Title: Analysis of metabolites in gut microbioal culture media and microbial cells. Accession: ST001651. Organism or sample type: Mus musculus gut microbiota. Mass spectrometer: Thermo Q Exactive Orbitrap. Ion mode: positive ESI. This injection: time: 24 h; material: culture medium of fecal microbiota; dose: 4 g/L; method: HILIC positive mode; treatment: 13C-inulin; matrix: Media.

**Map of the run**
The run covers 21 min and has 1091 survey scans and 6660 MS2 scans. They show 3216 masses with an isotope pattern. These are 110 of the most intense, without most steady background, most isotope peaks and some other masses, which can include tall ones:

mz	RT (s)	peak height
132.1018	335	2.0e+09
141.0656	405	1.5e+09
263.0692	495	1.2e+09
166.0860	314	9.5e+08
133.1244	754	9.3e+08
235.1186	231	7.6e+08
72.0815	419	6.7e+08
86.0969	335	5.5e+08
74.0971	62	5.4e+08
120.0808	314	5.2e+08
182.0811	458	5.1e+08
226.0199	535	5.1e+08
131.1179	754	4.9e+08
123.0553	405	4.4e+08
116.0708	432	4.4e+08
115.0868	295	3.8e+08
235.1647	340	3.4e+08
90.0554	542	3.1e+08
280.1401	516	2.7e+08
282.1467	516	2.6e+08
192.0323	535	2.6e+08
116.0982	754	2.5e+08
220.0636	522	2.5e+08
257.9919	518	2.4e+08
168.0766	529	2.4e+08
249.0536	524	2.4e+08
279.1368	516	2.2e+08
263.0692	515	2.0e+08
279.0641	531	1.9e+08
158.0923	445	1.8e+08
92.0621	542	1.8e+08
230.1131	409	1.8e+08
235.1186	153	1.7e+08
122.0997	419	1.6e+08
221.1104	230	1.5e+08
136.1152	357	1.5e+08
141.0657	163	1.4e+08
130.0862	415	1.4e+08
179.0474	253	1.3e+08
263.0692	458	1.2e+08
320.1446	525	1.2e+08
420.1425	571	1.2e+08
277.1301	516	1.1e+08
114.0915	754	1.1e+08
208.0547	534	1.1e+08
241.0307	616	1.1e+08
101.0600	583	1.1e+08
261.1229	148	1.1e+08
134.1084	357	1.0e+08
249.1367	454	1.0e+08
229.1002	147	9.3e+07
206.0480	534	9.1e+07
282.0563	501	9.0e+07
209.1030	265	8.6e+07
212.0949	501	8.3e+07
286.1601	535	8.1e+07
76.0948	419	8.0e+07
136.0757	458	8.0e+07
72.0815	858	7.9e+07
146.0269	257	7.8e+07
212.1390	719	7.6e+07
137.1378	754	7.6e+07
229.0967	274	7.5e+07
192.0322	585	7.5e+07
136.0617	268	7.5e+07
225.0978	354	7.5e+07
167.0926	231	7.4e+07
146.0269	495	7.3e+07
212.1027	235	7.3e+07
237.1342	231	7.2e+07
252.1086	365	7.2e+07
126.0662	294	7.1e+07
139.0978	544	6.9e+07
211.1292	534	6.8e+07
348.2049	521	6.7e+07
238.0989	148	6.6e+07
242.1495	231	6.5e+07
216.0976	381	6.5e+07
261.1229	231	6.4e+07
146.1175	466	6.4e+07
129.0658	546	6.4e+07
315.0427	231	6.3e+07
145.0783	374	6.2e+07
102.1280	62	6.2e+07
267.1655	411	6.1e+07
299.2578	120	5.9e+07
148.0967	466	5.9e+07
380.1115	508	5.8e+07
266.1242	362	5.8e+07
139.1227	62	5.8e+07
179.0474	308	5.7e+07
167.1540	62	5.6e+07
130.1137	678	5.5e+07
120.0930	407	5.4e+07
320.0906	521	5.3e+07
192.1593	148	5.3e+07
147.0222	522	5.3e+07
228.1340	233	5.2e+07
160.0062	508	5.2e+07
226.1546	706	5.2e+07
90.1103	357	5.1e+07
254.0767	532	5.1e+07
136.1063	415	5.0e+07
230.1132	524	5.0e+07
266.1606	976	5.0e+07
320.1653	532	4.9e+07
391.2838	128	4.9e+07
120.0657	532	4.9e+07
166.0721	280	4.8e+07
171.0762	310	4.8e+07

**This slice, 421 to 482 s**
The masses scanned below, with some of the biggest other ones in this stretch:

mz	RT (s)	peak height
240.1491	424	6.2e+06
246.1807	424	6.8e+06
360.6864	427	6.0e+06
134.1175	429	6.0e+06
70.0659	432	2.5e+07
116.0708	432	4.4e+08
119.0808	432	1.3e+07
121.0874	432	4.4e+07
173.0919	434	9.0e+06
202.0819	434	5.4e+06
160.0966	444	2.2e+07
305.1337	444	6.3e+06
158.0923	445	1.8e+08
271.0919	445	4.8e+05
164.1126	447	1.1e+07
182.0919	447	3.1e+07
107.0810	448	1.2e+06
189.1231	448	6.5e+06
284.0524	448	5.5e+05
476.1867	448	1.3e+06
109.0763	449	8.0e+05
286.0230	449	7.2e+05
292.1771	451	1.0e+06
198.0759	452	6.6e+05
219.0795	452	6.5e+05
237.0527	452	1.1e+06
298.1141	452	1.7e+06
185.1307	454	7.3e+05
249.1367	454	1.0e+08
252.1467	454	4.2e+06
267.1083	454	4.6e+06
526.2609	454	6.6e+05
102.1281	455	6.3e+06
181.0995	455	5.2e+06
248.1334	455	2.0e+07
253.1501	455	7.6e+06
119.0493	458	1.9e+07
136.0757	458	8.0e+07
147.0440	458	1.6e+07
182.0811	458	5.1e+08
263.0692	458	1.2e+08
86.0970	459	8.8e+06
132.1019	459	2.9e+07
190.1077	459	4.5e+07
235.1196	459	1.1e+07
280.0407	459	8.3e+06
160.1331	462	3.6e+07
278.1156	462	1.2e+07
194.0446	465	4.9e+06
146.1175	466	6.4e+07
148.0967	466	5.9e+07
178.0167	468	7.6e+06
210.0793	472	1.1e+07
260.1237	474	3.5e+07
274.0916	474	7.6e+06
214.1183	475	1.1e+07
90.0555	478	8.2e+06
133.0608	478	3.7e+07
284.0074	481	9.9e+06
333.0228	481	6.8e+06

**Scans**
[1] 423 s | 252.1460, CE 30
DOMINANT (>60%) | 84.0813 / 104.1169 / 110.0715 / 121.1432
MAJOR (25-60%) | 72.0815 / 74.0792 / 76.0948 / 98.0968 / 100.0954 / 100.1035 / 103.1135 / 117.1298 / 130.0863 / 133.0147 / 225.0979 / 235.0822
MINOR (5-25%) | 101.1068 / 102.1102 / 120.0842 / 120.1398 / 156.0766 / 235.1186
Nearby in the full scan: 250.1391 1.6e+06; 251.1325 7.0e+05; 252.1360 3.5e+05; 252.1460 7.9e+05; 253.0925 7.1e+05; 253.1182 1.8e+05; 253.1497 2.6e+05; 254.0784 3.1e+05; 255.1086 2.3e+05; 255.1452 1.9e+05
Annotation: Small ions: 156.0766 C6H10N3O2+, 130.0863 C6H12NO2+, 110.0715 C5H8N3+, 98.0968 C6H12N+, 84.0813 C5H10N+, 72.0815 C4H10N+. Possible markers: 110.0715 (histidine immonium), 84.0813 (lysine or pipecolate immonium).

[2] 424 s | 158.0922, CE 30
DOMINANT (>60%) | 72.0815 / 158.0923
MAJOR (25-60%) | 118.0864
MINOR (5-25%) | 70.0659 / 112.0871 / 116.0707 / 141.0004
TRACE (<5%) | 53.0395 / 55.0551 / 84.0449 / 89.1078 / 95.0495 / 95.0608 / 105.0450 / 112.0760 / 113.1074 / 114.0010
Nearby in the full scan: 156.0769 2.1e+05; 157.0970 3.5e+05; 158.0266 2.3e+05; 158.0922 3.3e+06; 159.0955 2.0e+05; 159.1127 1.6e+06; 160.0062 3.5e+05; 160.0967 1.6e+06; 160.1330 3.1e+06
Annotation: Ion formula C6H12N3O2+; adduct and structure open. Confidence 1.00.
Peak assignments:
70.0659 = C4H8N+ loss of C2H4N2O2
72.0815 = C4H10N+ loss of C2H2N2O2
84.0449 = C4H6NO+ loss of C2H6N2O
112.0871 = C5H10N3+ loss of CH2O2
116.0707 = C5H10NO2+ loss of CH2N2
118.0864 = C5H12NO2+ loss of CN2
158.0923 = C6H12N3O2+ (precursor)

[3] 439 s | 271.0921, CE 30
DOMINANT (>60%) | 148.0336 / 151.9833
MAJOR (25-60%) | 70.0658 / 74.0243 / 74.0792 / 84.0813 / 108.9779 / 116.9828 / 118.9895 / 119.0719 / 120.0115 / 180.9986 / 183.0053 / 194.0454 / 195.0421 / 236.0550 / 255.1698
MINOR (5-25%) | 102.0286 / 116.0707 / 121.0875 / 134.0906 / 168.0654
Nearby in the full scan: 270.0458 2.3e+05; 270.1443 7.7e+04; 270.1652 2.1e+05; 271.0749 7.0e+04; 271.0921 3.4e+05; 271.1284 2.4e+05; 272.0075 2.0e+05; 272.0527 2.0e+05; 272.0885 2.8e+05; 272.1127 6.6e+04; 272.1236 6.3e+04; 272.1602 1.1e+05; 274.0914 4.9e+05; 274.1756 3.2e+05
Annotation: Tentative composition C11H15N2O6+. This ion alone may not settle the call.

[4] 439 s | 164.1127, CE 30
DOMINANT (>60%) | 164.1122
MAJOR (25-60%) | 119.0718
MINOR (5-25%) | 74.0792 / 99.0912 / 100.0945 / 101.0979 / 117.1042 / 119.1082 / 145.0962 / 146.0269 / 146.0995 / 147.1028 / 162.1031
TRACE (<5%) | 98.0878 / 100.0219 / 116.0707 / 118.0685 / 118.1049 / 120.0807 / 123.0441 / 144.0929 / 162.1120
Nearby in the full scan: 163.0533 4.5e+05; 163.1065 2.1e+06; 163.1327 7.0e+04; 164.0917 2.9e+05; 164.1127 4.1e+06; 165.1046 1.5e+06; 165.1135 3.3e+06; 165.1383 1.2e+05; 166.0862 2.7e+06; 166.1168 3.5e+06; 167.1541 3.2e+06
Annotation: Unassigned.

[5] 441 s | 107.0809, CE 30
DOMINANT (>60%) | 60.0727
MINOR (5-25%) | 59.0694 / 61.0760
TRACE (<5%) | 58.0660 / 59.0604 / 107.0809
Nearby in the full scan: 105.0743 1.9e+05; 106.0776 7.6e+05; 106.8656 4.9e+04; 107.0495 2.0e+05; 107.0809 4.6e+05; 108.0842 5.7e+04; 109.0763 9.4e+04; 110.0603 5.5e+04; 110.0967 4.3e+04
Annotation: Tentative composition C3H11N2O2+. This ion alone may not settle the call. Much of the strong signal is not assigned to this ion.

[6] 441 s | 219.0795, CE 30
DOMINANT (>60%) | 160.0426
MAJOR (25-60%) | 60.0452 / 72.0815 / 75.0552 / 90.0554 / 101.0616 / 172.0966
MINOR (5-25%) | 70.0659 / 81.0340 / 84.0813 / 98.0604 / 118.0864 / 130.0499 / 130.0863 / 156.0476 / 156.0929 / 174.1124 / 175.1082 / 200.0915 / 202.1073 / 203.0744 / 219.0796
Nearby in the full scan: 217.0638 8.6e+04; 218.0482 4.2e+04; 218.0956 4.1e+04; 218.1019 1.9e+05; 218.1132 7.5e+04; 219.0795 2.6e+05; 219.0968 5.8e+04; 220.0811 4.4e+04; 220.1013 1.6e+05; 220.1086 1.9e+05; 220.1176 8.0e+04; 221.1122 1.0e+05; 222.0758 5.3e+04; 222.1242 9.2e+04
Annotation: Tentative composition C8H15N2O3S+. Confidence 0.65.
Peak assignments:
60.0452 = C2H6NO+ loss of C6H9NO2S
70.0659 = C4H8N+ loss of C4H7NO3S
72.0815 = C4H10N+ loss of C4H5NO3S
75.0552 = C2H7N2O+ loss of C6H8O2S
81.0340 = C5H5O+ loss of C3H10N2O2S
84.0813 = C5H10N+ loss of C3H5NO3S
90.0554 = C3H8NO2+ loss of C5H7NOS
98.0604 = C5H8NO+ loss of C3H7NO2S
118.0864 = C5H12NO2+ loss of C3H3NOS
130.0499 = C5H8NO3+ loss of C3H7NS
130.0863 = C6H12NO2+ loss of C2H3NOS
156.0476 = C7H10NOS+ loss of CH5NO2
160.0426 = C6H10NO2S+ loss of C2H5NO
172.0966 = C8H14NO3+ loss of HNS
175.1082 = C7H15N2O3+ loss of CS
219.0796 = C8H15N2O3S+ (precursor)

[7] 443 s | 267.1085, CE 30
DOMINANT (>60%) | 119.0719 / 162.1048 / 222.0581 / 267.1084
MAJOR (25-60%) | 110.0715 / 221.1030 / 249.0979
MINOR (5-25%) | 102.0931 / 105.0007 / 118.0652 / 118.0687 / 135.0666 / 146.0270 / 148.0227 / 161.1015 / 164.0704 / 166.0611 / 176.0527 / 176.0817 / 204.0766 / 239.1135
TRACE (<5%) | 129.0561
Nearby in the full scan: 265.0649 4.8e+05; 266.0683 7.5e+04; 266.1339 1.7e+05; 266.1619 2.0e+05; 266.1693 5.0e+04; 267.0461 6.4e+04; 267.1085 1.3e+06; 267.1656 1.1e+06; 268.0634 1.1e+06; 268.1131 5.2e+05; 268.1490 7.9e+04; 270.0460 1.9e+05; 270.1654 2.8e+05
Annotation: Precursor loses H2O to 249.0979, CH2O2 to 221.1030. Small ions: 135.0666 C6H7N4+, 118.0652 C8H8N+, 110.0715 C5H8N3+. Possible markers: 110.0715 (histidine immonium).

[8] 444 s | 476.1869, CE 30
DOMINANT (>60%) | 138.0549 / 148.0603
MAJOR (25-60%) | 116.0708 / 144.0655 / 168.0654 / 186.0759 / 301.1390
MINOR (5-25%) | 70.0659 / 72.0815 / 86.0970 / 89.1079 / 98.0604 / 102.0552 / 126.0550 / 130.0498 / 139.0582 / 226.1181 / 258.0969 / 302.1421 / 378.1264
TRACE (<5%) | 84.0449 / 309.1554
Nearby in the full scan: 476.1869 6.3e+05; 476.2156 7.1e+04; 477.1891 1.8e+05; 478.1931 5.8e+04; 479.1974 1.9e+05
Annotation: [M+H]+ of C19H29N3O11. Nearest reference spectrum (anNAM)-Ae, CC(=O)NC1C2OCC(O2)C(O)C1OC(C)C(=O)NC(C)C(=O)NC(CCC(=O)O)C(=O)O; the fit is partial, so an isomer is as likely.
Peak assignments:
98.0604 = C5H8NO+
102.0552 = C4H8NO2+
116.0708 = C5H10NO2+
126.0550 = C6H8NO2+
130.0498 = C5H8NO3+
138.0549 = C7H8NO2+
144.0655 = C6H10NO3+
148.0603 = C5H10NO4+
168.0654 = C8H10NO3+
186.0759 = C8H12NO4+
258.0969 = C11H16NO6+
301.1390 = C13H21N2O6+ loss of C6H9NO5

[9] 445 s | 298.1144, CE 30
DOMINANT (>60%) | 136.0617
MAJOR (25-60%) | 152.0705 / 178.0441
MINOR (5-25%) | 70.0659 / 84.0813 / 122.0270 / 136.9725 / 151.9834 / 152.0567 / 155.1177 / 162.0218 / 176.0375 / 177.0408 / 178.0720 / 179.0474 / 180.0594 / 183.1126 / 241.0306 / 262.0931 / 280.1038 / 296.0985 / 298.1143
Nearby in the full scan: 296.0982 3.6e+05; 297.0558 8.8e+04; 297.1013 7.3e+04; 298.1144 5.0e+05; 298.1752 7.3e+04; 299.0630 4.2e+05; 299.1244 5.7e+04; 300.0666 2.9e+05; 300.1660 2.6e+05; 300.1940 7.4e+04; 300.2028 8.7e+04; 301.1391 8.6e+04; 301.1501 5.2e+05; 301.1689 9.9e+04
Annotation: Tentative composition C11H16N5O5+. Confidence 0.82.
Peak assignments:
70.0659 = C4H8N+
84.0813 = C5H10N+
136.0617 = C5H6N5+ loss of C6H10O5
152.0567 = C5H6N5O+ loss of C6H10O4
152.0705 = C8H10NO2+ loss of C3H6N4O3
155.1177 = C8H15N2O+ loss of C3HN3O4
183.1126 = C9H15N2O2+ loss of C2HN3O3
262.0931 = C11H12N5O3+ loss of 2 H2O
280.1038 = C11H14N5O4+ loss of H2O
298.1143 = C11H16N5O5+ (precursor)

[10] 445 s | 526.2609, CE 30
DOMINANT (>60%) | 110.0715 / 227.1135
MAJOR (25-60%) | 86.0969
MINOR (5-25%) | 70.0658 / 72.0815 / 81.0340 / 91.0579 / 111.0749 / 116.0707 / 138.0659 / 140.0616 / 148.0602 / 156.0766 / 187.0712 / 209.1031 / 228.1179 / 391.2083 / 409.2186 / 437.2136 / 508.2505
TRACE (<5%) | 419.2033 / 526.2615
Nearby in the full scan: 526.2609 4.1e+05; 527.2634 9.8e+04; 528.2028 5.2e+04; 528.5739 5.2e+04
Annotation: Likely formula C22H35N7O8 ([M+H]+, ion C22H36N7O8+). Confidence 0.95. Class: Polypeptides.
Possible structures for C22H35N7O8 [M+H]+ (probability):
14% CCC(C)C(NC(=O)CNC(=O)C(N)CCC(=O)O)C(=O)NC(Cc1cnc[nH]1)C(=O)NC(C)C(=O)O (in silico)
8% CC(C)CC(NC(=O)CNC(=O)C(N)CCC(=O)O)C(=O)NC(Cc1cnc[nH]1)C(=O)NC(C)C(=O)O
78% something else
Peak assignments:
70.0658 = C4H8N+
72.0815 = C4H10N+
81.0340 = C5H5O+
86.0969 = C5H12N+
110.0715 = C5H8N3+
116.0707 = C5H10NO2+
138.0659 = C6H8N3O+
148.0602 = C5H10NO4+
156.0766 = C6H10N3O2+
187.0712 = C7H11N2O4+
409.2186 = C18H29N6O5+ loss of C4H7NO3
419.2033 = C19H27N6O5+ loss of C3H9NO3
437.2136 = C19H29N6O6+ loss of C3H7NO2
508.2505 = C22H34N7O7+ loss of H2O
526.2615 = C22H36N7O8+ (precursor)

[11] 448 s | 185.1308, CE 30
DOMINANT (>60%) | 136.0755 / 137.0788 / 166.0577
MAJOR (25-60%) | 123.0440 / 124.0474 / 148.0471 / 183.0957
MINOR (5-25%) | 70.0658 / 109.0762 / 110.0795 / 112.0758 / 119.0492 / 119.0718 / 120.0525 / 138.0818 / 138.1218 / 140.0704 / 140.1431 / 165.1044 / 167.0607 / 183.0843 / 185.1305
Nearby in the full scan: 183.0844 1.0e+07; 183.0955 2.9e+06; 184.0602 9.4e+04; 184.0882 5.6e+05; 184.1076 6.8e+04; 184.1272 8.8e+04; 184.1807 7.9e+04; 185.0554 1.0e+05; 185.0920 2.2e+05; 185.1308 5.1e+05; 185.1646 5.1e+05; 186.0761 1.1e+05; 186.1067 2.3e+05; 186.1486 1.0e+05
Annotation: Small ions: 70.0658 C4H8N+. The spectrum may be mixed.

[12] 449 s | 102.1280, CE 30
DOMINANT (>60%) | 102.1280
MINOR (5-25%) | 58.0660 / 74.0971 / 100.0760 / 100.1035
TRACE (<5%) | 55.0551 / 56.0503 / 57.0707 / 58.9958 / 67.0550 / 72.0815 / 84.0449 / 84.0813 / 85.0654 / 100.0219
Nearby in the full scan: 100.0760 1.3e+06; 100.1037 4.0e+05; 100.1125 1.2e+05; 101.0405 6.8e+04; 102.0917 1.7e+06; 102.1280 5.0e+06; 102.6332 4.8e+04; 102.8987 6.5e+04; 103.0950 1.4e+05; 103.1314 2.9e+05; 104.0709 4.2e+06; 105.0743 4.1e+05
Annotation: Tentative composition C6H16N+.

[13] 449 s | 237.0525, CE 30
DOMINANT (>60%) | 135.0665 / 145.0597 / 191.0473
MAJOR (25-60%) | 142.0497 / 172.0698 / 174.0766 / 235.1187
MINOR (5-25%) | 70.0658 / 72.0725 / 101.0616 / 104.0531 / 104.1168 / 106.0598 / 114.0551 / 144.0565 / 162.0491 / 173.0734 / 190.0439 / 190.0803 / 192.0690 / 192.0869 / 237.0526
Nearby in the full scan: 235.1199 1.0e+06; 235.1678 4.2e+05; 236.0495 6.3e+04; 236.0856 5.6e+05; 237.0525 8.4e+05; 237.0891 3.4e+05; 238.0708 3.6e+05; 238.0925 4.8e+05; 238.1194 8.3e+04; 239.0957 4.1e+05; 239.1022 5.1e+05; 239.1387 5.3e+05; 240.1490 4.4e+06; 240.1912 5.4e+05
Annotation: Precursor loses CH2O2 to 191.0473. Small ions: 174.0766 C7H12NO4+, 142.0497 C6H8NO3+, 135.0665 C6H7N4+, 114.0551 C5H8NO2+, 70.0658 C4H8N+.

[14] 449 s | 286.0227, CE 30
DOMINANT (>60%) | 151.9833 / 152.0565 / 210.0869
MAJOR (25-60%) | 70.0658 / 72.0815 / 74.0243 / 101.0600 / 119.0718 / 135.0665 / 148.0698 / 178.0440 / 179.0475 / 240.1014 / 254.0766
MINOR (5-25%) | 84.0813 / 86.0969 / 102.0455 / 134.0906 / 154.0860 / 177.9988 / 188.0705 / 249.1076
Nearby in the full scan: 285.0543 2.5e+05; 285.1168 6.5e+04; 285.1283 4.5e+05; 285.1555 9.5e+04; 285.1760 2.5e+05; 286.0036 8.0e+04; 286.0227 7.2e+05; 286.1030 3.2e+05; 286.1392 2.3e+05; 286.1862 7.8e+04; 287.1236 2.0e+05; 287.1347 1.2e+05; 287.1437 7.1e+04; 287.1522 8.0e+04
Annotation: Small ions: 135.0665 C6H7N4+, 101.0600 C5H9O2+, 84.0813 C5H10N+, 74.0243 C2H4NO2+, 72.0815 C4H10N+, 70.0658 C4H8N+. Possible markers: 84.0813 (lysine or pipecolate immonium), 70.0658 (proline immonium).

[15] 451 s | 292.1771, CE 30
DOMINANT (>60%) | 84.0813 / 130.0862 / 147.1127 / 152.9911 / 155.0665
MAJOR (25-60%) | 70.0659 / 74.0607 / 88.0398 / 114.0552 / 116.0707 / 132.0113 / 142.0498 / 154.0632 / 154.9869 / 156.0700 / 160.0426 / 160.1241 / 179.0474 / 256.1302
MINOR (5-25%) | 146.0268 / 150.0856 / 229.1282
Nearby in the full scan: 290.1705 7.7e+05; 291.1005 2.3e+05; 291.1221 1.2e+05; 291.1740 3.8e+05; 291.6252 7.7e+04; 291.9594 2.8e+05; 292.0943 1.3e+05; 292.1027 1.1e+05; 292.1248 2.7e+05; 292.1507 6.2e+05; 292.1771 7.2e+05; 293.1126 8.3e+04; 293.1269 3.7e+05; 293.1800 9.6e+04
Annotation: Small ions: 147.1127 C6H15N2O2+, 130.0862 C6H12NO2+, 116.0707 C5H10NO2+, 114.0552 C5H8NO2+, 88.0398 C3H6NO2+, 84.0813 C5H10N+, 74.0607 C3H8NO+, 70.0659 C4H8N+. Possible markers: 84.0813 (lysine or pipecolate immonium), 70.0659 (proline immonium). The spectrum may be mixed.

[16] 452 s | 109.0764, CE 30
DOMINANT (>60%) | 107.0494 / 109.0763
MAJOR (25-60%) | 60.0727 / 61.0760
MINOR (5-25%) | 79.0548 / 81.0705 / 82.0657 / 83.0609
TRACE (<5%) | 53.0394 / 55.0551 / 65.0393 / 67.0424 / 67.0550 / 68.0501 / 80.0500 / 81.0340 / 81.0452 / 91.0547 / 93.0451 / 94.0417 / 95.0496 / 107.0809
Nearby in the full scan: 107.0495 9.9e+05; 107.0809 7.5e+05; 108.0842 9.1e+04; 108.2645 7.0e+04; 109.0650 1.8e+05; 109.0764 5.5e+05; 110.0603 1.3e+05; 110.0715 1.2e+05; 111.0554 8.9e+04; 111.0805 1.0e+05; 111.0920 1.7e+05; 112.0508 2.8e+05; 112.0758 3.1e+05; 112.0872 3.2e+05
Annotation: Likely formula C6H8N2 ([M+H]+, ion C6H9N2+).

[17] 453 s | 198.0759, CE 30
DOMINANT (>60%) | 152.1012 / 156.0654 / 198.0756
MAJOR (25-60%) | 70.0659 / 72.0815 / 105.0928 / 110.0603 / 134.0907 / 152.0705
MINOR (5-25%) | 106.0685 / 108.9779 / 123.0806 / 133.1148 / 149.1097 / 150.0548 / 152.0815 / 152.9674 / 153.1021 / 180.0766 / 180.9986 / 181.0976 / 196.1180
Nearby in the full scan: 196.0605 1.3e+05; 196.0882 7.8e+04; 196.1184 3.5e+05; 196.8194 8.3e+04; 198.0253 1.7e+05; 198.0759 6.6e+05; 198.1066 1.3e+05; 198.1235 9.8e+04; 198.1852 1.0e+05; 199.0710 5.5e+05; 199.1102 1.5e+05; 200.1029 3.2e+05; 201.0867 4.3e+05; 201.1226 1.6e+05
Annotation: Tentative composition C9H12NO4+.

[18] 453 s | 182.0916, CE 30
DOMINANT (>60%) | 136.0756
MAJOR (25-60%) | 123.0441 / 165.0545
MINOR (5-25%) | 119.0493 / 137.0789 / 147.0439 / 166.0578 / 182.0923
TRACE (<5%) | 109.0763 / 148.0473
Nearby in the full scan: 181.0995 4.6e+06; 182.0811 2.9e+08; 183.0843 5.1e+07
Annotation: Tentative composition C8H12N3O2+. The spectrum may be mixed.

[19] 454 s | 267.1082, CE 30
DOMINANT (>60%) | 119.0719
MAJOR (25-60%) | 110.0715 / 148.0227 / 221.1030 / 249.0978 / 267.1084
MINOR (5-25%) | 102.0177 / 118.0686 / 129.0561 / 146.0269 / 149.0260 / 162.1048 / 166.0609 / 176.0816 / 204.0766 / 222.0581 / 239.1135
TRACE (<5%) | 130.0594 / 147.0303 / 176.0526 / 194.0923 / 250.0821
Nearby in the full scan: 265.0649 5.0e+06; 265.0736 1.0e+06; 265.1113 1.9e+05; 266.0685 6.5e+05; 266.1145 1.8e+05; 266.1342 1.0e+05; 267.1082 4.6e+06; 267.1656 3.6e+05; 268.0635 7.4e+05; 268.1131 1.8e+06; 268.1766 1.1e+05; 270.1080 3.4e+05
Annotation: Precursor loses H2O to 249.0978, CH2O2 to 221.1030. Small ions: 110.0715 C5H8N3+. Possible markers: 110.0715 (histidine immonium).

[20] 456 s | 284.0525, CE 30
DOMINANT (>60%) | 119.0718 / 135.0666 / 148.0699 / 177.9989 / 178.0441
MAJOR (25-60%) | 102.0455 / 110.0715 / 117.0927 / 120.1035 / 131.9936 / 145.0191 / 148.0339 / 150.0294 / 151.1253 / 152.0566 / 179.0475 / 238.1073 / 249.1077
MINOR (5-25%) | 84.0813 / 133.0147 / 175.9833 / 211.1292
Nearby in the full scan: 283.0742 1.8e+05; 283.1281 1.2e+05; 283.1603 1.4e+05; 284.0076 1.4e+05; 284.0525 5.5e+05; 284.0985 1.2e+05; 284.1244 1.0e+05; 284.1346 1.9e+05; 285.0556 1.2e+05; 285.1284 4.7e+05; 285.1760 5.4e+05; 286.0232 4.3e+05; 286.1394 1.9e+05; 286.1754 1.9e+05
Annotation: Small ions: 150.0294 C6H4N3O2+, 135.0666 C6H7N4+, 110.0715 C5H8N3+, 84.0813 C5H10N+. Possible markers: 110.0715 (histidine immonium), 84.0813 (lysine or pipecolate immonium). The spectrum may be mixed.

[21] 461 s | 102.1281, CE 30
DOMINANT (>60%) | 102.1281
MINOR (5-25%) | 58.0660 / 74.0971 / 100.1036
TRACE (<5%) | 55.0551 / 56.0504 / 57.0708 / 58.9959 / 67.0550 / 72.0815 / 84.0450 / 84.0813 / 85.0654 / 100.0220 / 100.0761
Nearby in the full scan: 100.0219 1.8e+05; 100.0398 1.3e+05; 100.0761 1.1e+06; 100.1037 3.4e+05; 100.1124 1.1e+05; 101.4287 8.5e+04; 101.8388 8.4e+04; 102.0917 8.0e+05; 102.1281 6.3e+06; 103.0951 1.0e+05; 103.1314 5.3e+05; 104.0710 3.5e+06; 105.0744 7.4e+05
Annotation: Tentative composition C6H16N+. The call may need more than this one scan.

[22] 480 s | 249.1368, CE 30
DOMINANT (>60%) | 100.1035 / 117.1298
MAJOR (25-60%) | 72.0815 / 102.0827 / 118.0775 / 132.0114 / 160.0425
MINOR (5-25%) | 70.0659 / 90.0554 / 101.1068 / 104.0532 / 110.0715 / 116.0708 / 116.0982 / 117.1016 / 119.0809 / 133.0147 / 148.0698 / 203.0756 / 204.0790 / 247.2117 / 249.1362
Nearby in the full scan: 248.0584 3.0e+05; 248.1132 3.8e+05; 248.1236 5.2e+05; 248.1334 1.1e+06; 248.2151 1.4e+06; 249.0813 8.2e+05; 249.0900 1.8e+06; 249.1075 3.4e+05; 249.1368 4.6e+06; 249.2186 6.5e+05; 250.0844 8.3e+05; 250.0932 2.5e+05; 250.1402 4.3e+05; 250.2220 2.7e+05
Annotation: Small ions: 116.0708 C5H10NO2+, 90.0554 C3H8NO2+, 72.0815 C4H10N+, 70.0659 C4H8N+.

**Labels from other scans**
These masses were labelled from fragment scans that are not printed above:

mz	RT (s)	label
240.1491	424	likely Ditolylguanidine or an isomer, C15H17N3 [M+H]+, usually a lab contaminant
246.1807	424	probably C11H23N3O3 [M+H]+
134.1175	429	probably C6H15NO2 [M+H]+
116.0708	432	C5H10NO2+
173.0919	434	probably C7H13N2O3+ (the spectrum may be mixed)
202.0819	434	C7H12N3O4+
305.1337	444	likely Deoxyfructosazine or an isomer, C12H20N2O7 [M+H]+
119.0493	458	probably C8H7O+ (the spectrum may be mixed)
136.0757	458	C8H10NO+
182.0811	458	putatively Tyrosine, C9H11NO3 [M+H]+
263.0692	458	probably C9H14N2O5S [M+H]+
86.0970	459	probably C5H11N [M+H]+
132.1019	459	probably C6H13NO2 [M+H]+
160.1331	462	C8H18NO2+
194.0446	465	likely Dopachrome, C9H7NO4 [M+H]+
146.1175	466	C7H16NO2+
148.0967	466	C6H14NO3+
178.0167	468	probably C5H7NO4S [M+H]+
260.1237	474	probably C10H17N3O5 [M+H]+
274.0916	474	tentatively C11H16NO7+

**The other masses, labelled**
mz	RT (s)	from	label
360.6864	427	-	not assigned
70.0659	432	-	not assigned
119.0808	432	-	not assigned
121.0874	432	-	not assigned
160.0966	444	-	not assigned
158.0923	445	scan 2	C6H12N3O2+
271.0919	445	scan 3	tentatively C11H15N2O6+
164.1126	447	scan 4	not assigned
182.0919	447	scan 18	tentatively C8H12N3O2+ (the spectrum may be mixed)
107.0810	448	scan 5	tentatively C3H11N2O2+ (the spectrum may be mixed)
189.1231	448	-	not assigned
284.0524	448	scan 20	not assigned
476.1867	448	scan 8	tentatively (anNAM)-Ae or an isomer, C19H29N3O11 [M+H]+
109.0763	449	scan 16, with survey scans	probably an isotope peak of 107.0810, and not the ion that its scan alone suggests
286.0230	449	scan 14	not assigned
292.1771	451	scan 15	not assigned
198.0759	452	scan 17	tentatively C9H12NO4+
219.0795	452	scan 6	tentatively C8H15N2O3S+
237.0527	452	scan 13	not assigned
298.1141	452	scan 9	tentatively C11H16N5O5+
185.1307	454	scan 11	not assigned
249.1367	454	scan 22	not assigned
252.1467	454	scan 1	not assigned
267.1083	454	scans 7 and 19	not assigned
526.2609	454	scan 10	probably C22H35N7O8 [M+H]+
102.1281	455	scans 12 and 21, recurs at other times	tentatively C6H16N+ (perhaps background, or a peak's tail)
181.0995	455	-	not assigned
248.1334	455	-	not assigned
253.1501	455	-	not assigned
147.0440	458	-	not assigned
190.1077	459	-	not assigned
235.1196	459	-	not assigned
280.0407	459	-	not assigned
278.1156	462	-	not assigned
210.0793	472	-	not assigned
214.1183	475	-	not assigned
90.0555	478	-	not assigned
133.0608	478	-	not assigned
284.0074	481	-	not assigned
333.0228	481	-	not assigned